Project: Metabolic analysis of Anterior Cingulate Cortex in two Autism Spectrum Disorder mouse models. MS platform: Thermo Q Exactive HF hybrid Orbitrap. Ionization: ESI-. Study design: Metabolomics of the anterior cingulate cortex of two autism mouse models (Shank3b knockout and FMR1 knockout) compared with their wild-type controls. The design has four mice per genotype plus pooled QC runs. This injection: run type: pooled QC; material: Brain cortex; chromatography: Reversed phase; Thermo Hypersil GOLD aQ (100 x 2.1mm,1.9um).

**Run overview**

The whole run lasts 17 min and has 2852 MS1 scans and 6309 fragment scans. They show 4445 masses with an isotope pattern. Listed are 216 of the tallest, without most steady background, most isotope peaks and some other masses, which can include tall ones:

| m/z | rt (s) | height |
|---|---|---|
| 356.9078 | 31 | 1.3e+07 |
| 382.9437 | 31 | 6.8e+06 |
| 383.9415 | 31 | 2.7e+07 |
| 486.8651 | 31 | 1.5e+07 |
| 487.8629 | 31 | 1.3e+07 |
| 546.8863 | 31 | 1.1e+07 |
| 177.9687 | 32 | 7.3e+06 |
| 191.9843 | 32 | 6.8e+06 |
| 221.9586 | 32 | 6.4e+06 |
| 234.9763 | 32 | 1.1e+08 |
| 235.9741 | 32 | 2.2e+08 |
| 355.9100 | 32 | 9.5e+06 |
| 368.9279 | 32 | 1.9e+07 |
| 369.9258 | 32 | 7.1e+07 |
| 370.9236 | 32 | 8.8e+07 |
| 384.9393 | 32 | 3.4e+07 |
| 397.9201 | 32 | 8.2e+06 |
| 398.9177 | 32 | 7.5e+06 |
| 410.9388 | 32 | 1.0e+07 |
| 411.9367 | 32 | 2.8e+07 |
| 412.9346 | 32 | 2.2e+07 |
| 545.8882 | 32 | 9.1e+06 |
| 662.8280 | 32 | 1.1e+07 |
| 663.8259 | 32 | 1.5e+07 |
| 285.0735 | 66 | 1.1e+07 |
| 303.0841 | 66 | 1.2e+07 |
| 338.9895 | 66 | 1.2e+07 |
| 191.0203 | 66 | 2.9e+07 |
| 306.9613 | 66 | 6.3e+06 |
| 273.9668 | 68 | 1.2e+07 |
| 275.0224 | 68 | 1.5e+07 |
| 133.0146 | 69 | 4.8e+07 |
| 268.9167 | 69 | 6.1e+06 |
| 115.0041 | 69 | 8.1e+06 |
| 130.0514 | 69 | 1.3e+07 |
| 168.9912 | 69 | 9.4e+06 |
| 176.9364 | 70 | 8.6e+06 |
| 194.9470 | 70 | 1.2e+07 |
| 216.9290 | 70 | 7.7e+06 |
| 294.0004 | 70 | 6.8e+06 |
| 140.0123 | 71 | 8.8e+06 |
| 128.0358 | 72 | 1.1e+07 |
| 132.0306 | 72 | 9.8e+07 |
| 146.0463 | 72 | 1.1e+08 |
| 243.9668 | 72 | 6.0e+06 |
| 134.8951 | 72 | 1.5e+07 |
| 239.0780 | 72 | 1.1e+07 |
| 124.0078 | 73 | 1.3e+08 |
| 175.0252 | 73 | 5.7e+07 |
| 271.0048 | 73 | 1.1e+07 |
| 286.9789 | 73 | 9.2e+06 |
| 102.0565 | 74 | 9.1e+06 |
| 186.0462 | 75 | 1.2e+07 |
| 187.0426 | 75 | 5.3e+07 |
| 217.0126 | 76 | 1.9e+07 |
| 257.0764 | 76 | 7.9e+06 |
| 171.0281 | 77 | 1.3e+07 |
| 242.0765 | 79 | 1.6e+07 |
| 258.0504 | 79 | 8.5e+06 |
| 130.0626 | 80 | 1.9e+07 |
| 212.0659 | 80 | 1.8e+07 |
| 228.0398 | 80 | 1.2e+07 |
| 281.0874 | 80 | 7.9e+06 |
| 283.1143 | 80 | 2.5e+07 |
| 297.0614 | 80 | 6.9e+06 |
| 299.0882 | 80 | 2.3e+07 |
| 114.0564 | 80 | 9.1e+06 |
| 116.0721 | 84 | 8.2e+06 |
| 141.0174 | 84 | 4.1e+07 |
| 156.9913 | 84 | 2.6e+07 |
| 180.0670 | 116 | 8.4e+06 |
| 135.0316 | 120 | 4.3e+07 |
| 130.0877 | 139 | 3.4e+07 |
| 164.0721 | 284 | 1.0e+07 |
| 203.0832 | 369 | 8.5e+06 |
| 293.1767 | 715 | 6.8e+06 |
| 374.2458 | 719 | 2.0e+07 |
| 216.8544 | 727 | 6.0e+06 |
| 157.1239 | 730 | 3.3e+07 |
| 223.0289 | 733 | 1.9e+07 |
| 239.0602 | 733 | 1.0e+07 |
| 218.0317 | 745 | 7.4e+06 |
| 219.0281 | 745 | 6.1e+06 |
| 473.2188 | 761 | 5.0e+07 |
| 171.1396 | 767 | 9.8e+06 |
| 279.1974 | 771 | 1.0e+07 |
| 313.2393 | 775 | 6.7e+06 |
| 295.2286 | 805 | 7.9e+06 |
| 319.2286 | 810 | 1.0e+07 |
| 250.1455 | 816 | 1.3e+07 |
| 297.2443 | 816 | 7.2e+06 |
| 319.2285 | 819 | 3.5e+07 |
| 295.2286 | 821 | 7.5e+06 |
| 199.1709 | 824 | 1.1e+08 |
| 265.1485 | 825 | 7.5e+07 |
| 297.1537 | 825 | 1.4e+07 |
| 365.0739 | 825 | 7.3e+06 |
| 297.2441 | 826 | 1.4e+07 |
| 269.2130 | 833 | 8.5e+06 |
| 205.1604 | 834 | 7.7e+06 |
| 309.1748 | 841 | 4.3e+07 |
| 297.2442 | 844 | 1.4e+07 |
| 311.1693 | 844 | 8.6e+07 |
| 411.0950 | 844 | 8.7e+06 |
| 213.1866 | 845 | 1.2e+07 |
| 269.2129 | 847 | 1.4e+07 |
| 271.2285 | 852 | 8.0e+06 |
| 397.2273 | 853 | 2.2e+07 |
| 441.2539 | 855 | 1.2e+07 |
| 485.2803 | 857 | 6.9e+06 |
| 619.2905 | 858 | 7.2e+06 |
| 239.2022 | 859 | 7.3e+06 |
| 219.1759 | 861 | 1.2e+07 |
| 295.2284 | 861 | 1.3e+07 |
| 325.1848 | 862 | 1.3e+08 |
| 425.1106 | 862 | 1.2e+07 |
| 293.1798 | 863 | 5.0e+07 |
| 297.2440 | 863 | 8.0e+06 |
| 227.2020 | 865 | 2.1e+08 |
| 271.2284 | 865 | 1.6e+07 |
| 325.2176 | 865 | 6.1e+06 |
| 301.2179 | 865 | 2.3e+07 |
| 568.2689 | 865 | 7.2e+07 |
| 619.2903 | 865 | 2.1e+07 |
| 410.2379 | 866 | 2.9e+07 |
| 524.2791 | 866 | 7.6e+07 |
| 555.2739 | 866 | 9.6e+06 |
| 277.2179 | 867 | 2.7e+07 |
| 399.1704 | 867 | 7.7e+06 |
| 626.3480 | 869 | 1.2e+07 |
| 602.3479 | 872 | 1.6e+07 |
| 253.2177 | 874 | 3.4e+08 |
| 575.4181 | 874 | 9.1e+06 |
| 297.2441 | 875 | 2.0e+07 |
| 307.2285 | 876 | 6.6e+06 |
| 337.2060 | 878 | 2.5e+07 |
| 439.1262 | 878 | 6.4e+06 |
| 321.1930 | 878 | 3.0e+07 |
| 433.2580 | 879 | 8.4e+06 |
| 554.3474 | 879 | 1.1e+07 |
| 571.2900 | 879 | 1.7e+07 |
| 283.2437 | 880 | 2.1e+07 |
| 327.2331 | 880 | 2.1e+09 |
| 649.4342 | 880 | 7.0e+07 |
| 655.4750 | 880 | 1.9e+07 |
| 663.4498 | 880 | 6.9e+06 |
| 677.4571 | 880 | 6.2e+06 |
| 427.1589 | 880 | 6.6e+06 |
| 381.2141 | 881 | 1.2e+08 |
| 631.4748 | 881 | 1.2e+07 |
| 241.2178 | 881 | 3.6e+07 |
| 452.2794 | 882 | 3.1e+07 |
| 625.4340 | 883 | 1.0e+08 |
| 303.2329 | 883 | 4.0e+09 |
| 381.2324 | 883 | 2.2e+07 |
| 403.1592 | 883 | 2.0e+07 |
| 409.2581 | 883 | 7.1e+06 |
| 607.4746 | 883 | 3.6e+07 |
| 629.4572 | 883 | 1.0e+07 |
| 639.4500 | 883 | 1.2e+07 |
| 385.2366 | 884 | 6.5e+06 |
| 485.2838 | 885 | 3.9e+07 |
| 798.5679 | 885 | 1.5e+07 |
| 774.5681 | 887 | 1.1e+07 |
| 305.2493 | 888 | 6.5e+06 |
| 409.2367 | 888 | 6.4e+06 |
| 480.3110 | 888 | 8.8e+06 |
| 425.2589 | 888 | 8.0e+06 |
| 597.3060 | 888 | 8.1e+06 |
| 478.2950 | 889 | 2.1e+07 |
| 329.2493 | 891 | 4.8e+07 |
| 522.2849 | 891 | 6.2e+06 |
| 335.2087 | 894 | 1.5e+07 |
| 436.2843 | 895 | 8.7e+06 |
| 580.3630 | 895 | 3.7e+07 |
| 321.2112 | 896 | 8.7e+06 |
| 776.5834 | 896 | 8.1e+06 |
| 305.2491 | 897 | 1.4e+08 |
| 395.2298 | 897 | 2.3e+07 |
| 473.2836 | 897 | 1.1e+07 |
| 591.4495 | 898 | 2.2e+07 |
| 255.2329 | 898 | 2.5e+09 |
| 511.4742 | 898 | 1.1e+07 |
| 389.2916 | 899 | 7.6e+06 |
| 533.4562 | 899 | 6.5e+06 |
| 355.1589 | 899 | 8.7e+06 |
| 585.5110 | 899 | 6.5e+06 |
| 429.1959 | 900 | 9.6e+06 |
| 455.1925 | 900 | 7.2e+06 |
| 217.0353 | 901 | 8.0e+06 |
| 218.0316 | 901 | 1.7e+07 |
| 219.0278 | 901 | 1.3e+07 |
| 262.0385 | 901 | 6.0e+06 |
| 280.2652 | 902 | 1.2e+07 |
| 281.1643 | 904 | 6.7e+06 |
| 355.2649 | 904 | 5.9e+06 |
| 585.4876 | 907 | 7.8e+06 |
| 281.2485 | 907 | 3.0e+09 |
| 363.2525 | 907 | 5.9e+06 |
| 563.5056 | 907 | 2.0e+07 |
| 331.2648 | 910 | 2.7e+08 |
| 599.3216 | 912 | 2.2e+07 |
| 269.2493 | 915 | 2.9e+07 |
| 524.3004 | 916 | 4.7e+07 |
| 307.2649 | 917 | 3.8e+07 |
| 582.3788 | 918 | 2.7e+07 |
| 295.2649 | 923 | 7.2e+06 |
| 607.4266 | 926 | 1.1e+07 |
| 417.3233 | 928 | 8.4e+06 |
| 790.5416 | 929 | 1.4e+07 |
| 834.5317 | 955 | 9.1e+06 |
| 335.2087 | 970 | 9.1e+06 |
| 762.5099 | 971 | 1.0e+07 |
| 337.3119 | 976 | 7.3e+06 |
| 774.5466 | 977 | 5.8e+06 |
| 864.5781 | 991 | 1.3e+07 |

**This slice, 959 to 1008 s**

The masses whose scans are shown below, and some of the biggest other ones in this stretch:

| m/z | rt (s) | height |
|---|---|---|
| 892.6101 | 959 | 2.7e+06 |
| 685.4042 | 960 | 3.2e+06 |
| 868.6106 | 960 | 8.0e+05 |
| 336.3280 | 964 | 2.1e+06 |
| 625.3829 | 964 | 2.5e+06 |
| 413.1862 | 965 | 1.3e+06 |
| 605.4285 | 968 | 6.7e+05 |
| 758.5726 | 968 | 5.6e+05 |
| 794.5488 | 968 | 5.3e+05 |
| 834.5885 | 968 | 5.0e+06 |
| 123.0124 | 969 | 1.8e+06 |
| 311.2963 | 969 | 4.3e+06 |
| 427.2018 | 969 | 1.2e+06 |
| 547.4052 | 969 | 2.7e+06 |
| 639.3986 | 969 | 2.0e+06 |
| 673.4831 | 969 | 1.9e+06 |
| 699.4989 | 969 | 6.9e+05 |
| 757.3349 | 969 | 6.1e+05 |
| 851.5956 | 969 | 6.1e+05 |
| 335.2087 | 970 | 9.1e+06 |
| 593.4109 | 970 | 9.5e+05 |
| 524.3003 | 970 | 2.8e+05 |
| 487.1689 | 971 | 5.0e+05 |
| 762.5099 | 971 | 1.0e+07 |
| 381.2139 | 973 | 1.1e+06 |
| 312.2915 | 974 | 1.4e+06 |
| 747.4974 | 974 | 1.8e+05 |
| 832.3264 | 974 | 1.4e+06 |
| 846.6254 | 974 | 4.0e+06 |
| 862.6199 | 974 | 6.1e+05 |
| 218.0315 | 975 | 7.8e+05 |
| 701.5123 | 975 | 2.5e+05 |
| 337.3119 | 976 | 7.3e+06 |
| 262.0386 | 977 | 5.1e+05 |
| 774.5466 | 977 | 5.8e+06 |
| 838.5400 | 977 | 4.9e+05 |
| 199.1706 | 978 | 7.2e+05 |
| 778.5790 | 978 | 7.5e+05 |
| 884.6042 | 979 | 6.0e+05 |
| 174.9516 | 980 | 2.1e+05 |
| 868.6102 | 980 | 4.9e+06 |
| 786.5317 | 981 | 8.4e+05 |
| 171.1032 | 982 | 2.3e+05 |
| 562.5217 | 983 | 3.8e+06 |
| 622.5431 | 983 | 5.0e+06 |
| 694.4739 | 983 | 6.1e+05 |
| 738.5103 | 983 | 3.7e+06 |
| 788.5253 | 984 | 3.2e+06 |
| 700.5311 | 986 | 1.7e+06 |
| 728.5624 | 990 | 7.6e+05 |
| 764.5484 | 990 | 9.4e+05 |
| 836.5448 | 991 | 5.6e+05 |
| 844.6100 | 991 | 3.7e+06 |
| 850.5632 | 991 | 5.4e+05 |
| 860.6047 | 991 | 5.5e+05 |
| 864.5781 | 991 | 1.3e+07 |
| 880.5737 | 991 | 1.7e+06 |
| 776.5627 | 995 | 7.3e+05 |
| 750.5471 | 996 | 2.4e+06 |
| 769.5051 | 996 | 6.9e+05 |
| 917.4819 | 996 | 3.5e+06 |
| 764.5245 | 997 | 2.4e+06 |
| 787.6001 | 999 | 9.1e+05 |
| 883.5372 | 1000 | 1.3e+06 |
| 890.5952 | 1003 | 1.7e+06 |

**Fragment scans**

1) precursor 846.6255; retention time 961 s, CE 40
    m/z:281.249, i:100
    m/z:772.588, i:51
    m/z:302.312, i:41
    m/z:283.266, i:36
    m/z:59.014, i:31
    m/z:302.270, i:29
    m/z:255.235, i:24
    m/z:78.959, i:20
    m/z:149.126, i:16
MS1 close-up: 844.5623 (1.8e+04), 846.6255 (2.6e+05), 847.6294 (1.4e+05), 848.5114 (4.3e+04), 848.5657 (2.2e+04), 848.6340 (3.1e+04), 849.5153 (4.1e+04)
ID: Lipid: PC 18:0_18:1 (C44H86NO8P, [M+CH3COO]-). Chain lengths come from the fragments; sn-positions and double-bond positions are open.
Annotated peaks:
59.014: C2H3O2-
78.959: O3P-
281.249: C18H33O2-
283.266: C18H35O2-
772.588: C43H83NO8P- (loss of C3H6O2)

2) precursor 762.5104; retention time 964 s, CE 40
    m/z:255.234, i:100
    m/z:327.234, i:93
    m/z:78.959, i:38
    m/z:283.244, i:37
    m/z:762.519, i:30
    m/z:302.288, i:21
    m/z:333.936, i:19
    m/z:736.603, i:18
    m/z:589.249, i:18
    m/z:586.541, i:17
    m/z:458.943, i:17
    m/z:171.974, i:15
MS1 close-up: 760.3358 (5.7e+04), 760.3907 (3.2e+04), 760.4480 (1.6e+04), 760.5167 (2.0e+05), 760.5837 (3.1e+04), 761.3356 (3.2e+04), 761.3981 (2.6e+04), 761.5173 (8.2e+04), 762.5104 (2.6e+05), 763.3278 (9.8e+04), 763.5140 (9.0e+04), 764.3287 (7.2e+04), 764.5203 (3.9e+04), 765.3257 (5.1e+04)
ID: C43H73NO8P-; most likely C43H74NO8P as [M-H]-. No structure assigned.
Annotated peaks:
78.959: O3P-
255.234: C16H31O2-
283.244: C21H31-
327.234: C22H31O2-
762.519: precursor

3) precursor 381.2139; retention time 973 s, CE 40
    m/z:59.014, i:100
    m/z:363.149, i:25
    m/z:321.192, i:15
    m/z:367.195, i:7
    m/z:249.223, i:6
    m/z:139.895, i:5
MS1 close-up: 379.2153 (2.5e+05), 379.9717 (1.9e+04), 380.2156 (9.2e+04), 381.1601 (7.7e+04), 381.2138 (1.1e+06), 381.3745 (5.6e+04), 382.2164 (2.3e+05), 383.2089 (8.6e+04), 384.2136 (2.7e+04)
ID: Losses from the precursor: C2H4O2 to 321.192. Candidate ion formulas, none certain: C17H33O9-, score 0.68. Assuming C17H33O9-: peaks explained: 321.192 C15H29O7-, 59.014 C2H3O2-. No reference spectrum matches.

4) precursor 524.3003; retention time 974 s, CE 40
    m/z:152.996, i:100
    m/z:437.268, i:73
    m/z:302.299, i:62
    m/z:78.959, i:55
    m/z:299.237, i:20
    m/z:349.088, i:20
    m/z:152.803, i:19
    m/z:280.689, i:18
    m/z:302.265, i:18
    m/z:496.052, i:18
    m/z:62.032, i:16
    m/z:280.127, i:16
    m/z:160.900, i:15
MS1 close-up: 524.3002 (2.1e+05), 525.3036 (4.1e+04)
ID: Likely the lipid LPS 18:0 (C24H48NO9P, [M-H]-).
Annotated peaks:
78.959: O3P-
152.996: C3H6O5P-
437.268: C21H42O7P- (loss of C3H5NO2)

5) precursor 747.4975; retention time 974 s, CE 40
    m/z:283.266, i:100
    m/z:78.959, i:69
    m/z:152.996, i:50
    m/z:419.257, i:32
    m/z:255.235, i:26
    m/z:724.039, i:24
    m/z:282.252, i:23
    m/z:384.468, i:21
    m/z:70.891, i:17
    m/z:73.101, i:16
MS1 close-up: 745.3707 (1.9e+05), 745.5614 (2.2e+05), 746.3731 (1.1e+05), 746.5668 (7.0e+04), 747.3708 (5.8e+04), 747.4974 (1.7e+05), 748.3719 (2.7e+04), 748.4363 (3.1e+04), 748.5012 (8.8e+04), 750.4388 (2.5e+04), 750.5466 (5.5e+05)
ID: C43H72O8P-; most likely C43H73O8P as [M-H]-. No structure assigned.
Annotated peaks:
78.959: O3P-
152.996: C3H6O5P-
283.266: C18H35O2-
419.257: C21H40O6P-

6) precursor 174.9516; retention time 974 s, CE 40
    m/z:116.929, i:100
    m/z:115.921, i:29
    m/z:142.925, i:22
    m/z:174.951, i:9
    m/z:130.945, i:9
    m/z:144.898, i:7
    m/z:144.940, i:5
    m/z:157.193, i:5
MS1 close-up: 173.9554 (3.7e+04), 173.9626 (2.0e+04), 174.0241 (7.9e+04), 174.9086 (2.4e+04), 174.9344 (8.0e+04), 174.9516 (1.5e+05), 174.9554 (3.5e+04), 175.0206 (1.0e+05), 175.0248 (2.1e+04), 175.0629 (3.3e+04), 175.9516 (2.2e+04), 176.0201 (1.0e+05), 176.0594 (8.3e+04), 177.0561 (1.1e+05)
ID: Likely inorganic or metal-containing ion. The spectrum may be mixed.

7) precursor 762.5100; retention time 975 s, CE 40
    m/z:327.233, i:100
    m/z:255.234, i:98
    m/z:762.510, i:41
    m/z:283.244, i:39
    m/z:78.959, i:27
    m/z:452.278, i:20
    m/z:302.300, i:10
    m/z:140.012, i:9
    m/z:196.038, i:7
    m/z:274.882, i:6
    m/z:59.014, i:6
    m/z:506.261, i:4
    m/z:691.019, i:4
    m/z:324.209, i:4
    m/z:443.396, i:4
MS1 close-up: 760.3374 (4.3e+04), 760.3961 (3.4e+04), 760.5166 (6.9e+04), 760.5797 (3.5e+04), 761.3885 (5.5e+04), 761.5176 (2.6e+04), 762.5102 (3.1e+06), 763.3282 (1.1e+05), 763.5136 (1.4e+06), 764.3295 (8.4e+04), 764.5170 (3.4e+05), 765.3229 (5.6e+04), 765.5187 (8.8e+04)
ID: Fragments are those of a phosphatidylethanolamine. Mass fits PE 16:0_22:6, C43H74NO8P, as [M-H]-.
Annotated peaks:
59.014: C2H3O2-
78.959: O3P-
140.012: C2H7NO4P-
196.038: C5H11NO5P-
255.234: C16H31O2-
283.244: C21H31-
327.233: C22H31O2-
452.278: C21H43NO7P-
762.510: precursor

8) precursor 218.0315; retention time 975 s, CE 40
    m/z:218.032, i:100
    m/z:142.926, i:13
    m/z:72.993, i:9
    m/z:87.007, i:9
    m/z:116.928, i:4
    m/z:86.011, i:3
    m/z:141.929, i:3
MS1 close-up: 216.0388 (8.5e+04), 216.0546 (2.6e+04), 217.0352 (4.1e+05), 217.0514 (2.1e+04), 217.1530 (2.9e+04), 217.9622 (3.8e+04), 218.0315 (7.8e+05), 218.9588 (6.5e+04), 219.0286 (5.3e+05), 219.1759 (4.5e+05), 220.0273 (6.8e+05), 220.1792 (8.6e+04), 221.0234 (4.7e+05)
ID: Likely inorganic or metal-containing ion. This scan alone may not settle the call.

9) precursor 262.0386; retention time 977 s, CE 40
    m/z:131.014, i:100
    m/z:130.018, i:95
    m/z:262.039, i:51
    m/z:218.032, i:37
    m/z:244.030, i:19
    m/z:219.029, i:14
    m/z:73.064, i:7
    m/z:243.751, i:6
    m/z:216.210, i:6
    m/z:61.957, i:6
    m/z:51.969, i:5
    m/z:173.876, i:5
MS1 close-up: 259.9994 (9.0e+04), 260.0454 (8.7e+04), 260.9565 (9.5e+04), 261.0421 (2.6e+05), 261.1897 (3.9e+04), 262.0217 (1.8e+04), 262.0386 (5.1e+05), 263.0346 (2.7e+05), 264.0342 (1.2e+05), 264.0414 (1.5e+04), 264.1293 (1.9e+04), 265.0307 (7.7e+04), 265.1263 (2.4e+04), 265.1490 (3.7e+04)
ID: Likely metal adduct ion.

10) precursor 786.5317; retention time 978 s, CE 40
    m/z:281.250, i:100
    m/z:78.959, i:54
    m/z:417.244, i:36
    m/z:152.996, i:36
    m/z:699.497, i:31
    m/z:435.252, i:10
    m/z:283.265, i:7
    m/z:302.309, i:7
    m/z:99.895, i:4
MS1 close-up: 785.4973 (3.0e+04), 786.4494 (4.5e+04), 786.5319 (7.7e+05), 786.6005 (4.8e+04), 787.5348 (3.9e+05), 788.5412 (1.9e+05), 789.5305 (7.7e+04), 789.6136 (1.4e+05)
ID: Fragments are those of a phosphatidylserine. Mass fits PS 18:1_18:1, C42H78NO10P, as [M-H]-. Double-bond positions are not determined.
Annotated peaks:
78.959: O3P-
152.996: C3H6O5P-
281.250: C18H33O2-
283.265: C18H35O2-
435.252: C21H40O7P-
699.497: C39H72O8P- (loss of C3H5NO2)

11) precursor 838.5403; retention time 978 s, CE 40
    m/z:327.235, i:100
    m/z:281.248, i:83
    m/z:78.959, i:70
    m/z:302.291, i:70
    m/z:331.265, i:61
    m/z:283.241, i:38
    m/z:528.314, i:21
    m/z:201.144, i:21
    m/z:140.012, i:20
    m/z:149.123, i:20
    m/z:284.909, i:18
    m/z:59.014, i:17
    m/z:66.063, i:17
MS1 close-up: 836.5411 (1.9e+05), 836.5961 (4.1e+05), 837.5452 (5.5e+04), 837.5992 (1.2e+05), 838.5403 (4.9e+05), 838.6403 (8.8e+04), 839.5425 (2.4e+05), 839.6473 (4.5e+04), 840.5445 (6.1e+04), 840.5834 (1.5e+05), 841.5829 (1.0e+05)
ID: Fragments are those of a phosphatidylethanolamine. Mass fits PE 22:4_22:6, C49H78NO8P, as [M-H]-. Chain lengths come from the fragments; sn-positions and double-bond positions are open.
Annotated peaks:
59.014: C2H3O2-
78.959: O3P-
140.012: C2H7NO4P-
327.235: C22H31O2-
331.265: C22H35O2-
528.314: C34H42NO4-

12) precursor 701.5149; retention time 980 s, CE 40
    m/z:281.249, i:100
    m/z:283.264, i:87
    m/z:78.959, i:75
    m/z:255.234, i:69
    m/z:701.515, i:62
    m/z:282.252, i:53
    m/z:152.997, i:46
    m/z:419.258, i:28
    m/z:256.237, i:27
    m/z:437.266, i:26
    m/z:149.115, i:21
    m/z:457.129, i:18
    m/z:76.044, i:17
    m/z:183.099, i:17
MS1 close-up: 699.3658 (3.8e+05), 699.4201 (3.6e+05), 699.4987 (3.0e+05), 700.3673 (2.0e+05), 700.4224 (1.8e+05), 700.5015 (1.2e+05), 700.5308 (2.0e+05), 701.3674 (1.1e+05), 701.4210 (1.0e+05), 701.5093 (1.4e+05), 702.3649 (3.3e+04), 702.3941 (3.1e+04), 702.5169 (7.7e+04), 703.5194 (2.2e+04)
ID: Likely the lipid PA 36:1 (C39H75O8P, [M-H]-). The spectrum may be mixed.
Annotated peaks:
78.959: O3P-
152.997: C3H6O5P-
255.234: C16H31O2-
281.249: C18H33O2-
283.264: C18H35O2-
419.258: C21H40O6P-
701.515: precursor

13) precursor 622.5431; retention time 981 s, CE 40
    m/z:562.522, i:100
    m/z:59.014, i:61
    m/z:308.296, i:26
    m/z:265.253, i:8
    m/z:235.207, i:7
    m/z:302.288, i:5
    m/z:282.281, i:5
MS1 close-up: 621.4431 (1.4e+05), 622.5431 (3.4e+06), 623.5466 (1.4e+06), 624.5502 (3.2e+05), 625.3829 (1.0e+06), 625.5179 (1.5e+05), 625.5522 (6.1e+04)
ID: Ion formula C38H72NO5-; adduct and structure open.
Annotated peaks:
59.014: C2H3O2-
235.207: C16H27O-
282.281: C18H36NO-
308.296: C20H38NO-
562.522: C36H68NO3- (loss of C2H4O2)

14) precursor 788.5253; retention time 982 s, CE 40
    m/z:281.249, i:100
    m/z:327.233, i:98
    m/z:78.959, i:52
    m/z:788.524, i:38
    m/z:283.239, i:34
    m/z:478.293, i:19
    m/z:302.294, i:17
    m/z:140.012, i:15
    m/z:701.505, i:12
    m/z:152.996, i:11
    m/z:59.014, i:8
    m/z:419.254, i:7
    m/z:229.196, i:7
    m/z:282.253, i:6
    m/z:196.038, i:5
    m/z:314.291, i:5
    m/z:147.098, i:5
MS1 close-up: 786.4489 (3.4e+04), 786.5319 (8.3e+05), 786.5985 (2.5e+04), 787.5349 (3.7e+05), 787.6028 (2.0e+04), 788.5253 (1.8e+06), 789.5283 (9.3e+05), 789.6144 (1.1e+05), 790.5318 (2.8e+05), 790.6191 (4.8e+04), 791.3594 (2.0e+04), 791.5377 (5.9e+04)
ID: Lipid: PE 18:1_22:6 (C45H76NO8P, [M-H]-).
Annotated peaks:
59.014: C2H3O2-
78.959: O3P-
140.012: C2H7NO4P-
152.996: C3H6O5P-
196.038: C5H11NO5P-
229.196: C17H25-
281.249: C18H33O2-
327.233: C22H31O2-
701.505: C45H67NO5-•
788.524: precursor

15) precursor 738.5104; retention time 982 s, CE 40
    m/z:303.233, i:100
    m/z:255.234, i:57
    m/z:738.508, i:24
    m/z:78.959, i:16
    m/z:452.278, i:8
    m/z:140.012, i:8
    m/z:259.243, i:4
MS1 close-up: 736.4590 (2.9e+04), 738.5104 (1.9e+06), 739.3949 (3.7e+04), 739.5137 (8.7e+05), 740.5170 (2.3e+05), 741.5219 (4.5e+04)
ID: Fragments are those of a phosphatidylethanolamine. Mass fits PE 16:0_20:4, C41H74NO8P, as [M-H]-. Chain lengths come from the fragments; sn-positions and double-bond positions are open.
Annotated peaks:
78.959: O3P-
140.012: C2H7NO4P-
255.234: C16H31O2-
303.233: C20H31O2-
738.508: precursor

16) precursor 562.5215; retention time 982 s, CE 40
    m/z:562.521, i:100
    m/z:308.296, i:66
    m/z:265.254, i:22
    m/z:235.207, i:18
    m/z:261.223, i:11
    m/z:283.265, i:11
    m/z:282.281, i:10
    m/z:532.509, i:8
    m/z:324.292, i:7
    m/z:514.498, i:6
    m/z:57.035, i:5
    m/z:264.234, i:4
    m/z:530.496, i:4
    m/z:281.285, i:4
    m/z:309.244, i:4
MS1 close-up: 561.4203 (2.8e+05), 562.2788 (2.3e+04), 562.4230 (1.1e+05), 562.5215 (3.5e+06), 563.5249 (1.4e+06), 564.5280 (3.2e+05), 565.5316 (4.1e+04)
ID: Comes out with scan 13, whose fragments include this mass, so it may be a piece broken off in the ion source. Going by this scan only: Ion formula C36H68NO3-; adduct and structure open.
Annotated peaks:
57.035: C3H5O-
235.207: C16H27O-
261.223: C18H29O-
264.234: C17H30NO-
265.254: C18H33O-
281.285: C19H37O-
282.281: C18H36NO-
283.265: C18H35O2-
308.296: C20H38NO-
309.244: C19H33O3-
324.292: C20H38NO2-
530.496: C35H64NO2- (loss of CH4O)
562.521: precursor

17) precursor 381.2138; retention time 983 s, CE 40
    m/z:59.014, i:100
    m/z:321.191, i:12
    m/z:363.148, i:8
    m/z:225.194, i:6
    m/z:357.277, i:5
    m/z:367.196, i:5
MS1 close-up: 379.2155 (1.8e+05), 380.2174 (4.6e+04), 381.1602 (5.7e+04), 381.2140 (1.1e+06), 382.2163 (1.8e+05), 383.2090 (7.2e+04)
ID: Losses from the precursor: C2H4O2 to 321.191. Candidate ion formulas, none certain: C17H33O9-, score 0.51. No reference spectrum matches.

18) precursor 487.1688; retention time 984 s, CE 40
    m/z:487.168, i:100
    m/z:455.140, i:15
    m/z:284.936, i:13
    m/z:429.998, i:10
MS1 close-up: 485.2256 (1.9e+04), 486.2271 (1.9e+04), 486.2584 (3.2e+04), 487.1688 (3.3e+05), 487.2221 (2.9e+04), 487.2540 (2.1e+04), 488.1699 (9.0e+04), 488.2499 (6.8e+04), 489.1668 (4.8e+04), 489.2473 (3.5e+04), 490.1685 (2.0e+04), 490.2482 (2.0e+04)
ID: Tentative composition C18H31O15-.

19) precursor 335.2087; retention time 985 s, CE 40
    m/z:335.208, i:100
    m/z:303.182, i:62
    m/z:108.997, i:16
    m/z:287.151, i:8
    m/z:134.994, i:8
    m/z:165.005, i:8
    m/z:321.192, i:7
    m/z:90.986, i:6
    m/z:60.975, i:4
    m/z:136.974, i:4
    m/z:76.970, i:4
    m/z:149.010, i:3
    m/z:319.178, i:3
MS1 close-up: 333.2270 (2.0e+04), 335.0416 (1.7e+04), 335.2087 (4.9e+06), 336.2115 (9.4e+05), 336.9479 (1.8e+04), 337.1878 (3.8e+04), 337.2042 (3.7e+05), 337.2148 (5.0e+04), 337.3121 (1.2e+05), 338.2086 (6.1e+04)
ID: Losses from the precursor: CH4O to 303.182. Candidate ion formulas, none certain: C16H31O7-, score 0.87. If right, neutral C16H32O7, [M-H]-. Assuming C16H31O7-: assigned ions: 321.192 C15H29O7-, 319.178 C15H27O7-, 303.182 C15H27O6-, 287.151 C14H23O6-, 165.005 C4H5O7-, 149.010 C4H5O6-, 134.994 C3H3O6-. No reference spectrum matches.

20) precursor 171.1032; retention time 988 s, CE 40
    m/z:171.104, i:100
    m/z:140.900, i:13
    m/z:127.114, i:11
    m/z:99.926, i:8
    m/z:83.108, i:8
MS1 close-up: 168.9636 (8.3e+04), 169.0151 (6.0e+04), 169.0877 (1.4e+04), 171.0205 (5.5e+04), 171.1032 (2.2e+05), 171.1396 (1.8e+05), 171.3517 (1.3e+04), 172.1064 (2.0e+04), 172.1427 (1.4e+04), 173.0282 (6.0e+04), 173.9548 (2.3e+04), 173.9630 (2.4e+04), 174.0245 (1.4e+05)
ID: Ion formula C9H15O3-; adduct and structure open. The spectrum may be mixed.

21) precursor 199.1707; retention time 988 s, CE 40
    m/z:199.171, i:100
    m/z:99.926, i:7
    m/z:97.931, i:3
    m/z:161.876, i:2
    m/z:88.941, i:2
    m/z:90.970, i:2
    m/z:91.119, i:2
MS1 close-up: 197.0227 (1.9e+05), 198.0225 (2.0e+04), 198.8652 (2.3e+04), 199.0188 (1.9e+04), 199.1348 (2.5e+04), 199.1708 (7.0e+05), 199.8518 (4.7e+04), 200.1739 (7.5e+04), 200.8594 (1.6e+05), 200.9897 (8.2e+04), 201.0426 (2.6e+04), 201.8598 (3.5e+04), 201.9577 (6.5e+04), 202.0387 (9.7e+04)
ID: Tentative composition C12H23O2-.

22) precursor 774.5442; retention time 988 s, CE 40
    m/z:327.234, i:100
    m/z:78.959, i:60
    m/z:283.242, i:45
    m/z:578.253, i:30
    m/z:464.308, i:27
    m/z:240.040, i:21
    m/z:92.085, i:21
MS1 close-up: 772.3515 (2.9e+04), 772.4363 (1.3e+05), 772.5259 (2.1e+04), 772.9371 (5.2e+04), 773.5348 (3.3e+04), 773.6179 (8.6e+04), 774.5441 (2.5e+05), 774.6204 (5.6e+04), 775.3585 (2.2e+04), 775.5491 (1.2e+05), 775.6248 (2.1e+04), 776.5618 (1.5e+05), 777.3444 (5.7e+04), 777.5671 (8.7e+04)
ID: Tentatively the lipid PE O-40:7 (C45H78NO7P, [M-H]-).
Annotated peaks:
78.959: O3P-
327.234: C22H31O2-
464.308: C27H45O4P-•

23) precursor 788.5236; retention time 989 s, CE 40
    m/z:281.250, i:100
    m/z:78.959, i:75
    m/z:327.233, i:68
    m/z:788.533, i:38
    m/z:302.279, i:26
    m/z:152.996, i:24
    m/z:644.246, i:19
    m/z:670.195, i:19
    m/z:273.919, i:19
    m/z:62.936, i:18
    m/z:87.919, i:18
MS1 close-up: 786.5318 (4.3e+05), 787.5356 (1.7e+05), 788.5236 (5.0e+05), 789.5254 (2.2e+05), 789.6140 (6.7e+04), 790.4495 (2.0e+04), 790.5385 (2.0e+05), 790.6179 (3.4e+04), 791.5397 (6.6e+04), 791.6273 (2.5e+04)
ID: Tentative composition C45H75NO8P-.
Annotated peaks:
78.959: O3P-
152.996: C3H6O5P-
281.250: C18H33O2-
327.233: C22H31O2-
788.533: precursor

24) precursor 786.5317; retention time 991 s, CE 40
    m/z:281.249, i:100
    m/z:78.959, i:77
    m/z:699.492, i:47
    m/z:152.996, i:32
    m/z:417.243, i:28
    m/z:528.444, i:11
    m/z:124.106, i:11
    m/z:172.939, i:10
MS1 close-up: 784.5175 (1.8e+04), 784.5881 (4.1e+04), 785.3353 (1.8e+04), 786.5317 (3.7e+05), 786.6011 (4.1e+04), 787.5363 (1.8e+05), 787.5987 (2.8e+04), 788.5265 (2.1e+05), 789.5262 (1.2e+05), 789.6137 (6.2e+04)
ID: C42H77NO10P-; most likely C42H78NO10P as [M-H]-. No structure assigned.
Annotated peaks:
78.959: O3P-
152.996: C3H6O5P-
281.249: C18H33O2-
417.243: C21H38O6P-
528.444: C34H58NO3-

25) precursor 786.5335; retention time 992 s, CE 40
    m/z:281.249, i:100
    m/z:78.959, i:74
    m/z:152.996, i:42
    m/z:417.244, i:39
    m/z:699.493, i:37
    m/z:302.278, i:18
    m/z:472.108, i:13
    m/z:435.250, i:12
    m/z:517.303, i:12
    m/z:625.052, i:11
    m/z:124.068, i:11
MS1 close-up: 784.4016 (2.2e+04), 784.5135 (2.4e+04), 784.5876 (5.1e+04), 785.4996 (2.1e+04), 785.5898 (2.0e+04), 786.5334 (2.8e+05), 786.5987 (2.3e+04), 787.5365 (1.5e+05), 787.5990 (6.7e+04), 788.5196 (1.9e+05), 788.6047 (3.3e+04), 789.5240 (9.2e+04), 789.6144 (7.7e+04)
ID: Level 3: C42H78NO10P | [M-H]- | PS 18:1_18:1 or isomer. Double-bond positions are not determined.
Annotated peaks:
78.959: O3P-
152.996: C3H6O5P-
281.249: C18H33O2-
417.244: C28H33O3-

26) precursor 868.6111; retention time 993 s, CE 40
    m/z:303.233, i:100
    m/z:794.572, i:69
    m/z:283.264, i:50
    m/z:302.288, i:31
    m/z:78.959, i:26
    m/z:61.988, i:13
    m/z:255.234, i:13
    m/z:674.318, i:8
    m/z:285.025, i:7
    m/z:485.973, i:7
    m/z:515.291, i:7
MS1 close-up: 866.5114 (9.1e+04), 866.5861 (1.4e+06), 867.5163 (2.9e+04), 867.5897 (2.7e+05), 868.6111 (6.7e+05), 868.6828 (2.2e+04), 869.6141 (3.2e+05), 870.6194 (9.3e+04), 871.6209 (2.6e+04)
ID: This mass peaks at the same time as that of scan 1, and the two masses fit one molecule, C44H86NO8P, as [M+CH3COO]- there and [M-H+CH3COONa]- here. Without that clue: The fragments point to phosphatidylcholine: PC 18:0_20:4, C46H84NO8P, [M+CH3COO]-.
Annotated peaks:
78.959: O3P-
255.234: C16H31O2-
283.264: C18H35O2-
303.233: C20H31O2-
794.572: C45H81NO8P- (loss of C3H6O2)

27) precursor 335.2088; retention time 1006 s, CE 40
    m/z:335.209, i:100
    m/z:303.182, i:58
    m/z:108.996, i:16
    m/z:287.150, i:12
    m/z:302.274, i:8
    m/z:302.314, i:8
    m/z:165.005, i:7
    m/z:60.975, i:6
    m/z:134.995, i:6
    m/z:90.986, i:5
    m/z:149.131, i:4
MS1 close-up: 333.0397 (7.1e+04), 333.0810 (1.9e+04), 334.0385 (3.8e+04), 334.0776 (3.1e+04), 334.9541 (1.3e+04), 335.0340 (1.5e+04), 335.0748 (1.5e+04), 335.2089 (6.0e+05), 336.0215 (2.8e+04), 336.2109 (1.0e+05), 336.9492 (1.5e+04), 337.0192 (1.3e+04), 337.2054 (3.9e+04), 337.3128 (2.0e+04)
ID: Losses from the precursor: CH4O to 303.182. Candidate ion formulas, none certain: C16H31O7-, score 0.70. If right, neutral C16H32O7, [M-H]-. Assuming C16H31O7-: fragment formulas: 303.182 C15H27O6-, 287.150 C14H23O6-, 165.005 C4H5O7-, 134.995 C3H3O6-. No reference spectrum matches.

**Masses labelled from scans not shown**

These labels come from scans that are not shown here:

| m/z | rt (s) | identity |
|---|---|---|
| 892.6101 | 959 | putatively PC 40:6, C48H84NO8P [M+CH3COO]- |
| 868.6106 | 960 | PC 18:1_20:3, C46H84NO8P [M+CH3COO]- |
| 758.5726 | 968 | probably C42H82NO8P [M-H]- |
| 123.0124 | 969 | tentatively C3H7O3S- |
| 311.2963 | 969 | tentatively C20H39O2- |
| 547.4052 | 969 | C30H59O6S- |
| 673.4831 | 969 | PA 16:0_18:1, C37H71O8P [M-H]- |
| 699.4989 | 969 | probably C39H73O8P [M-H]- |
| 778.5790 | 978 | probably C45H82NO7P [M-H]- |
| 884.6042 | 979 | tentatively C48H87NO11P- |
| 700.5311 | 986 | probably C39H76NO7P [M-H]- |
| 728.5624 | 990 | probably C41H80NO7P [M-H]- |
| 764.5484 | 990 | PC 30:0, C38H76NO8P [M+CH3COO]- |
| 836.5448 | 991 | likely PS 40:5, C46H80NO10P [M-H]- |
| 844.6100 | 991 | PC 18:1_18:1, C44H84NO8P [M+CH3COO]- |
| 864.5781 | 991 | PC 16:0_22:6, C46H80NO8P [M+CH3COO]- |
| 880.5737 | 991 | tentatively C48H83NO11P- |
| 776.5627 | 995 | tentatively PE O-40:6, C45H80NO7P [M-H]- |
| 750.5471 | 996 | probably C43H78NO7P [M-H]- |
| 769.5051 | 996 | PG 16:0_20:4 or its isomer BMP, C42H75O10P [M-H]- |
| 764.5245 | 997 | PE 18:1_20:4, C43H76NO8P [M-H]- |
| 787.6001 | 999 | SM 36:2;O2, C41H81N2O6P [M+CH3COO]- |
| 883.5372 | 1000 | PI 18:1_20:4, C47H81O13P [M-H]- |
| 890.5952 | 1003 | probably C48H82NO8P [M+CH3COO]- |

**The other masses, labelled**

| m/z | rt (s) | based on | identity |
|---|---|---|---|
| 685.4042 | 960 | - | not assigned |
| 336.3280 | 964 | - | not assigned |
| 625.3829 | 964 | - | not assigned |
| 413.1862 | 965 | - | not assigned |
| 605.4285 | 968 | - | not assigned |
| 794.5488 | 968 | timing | probably [M+Cl]- of the molecule that gives 758.5726 (C42H82NO8P) |
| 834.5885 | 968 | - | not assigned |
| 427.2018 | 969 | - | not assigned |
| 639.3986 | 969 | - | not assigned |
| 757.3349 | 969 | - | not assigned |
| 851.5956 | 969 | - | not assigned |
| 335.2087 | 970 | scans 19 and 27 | not assigned |
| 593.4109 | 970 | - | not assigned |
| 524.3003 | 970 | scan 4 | likely LPS 18:0, C24H48NO9P [M-H]- |
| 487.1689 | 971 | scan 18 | tentatively C18H31O15- |
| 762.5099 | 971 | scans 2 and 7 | PE 16:0_22:6, C43H74NO8P [M-H]- |
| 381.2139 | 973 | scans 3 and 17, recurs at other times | not assigned (perhaps background, or a peak's tail) |
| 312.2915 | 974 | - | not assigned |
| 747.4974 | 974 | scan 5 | probably C43H73O8P [M-H]- |
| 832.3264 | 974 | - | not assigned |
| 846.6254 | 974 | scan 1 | PC 18:0_18:1, C44H86NO8P [M+CH3COO]- |
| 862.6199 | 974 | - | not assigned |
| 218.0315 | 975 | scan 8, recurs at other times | probably an inorganic or metal-containing ion (perhaps background, or a peak's tail) |
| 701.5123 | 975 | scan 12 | likely PA 36:1, C39H75O8P [M-H]- (the spectrum may be mixed) |
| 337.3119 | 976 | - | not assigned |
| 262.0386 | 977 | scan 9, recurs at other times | probably a metal adduct ion (perhaps background, or a peak's tail) |
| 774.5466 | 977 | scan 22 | tentatively PE O-40:7, C45H78NO7P [M-H]- |
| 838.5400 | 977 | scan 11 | PE 22:4_22:6, C49H78NO8P [M-H]- |
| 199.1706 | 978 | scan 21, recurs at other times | tentatively C12H23O2- (perhaps background, or a peak's tail) |
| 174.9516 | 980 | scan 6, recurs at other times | probably an inorganic or metal-containing ion (perhaps background, or a peak's tail) |
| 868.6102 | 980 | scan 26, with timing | PC 18:0_20:4, C46H84NO8P [M+CH3COO]-, though it may just be [M-H+CH3COONa]- of the molecule that gives 846.6254 (PC 18:0_18:1) |
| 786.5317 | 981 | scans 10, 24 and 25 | PS 18:1_18:1, C42H78NO10P [M-H]- |
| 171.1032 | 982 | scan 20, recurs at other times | probably C9H15O3- (the spectrum may be mixed) (perhaps background, or a peak's tail) |
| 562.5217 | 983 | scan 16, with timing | C36H68NO3-, probably an in-source fragment of the molecule that gives 622.5431 (C38H72NO5-) |
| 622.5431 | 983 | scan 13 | C38H72NO5- |
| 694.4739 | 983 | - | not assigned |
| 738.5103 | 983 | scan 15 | PE 16:0_20:4, C41H74NO8P [M-H]- |
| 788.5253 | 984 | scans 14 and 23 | PE 18:1_22:6, C45H76NO8P [M-H]- |
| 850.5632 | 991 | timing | probably [M+HCOO]- of the molecule that gives 864.5781 (PC 16:0_22:6) |
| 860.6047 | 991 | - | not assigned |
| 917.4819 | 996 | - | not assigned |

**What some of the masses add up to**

- At 968 s, 2 masses probably come from one molecule, C42H82NO8P: 758.5726 [M-H]- and 794.5488 [M+Cl]-.
- At 991 s, 2 masses probably come from one molecule, PC 16:0_22:6 (C46H80NO8P): 864.5781 [M+CH3COO]- and 850.5632 [M+HCOO]-.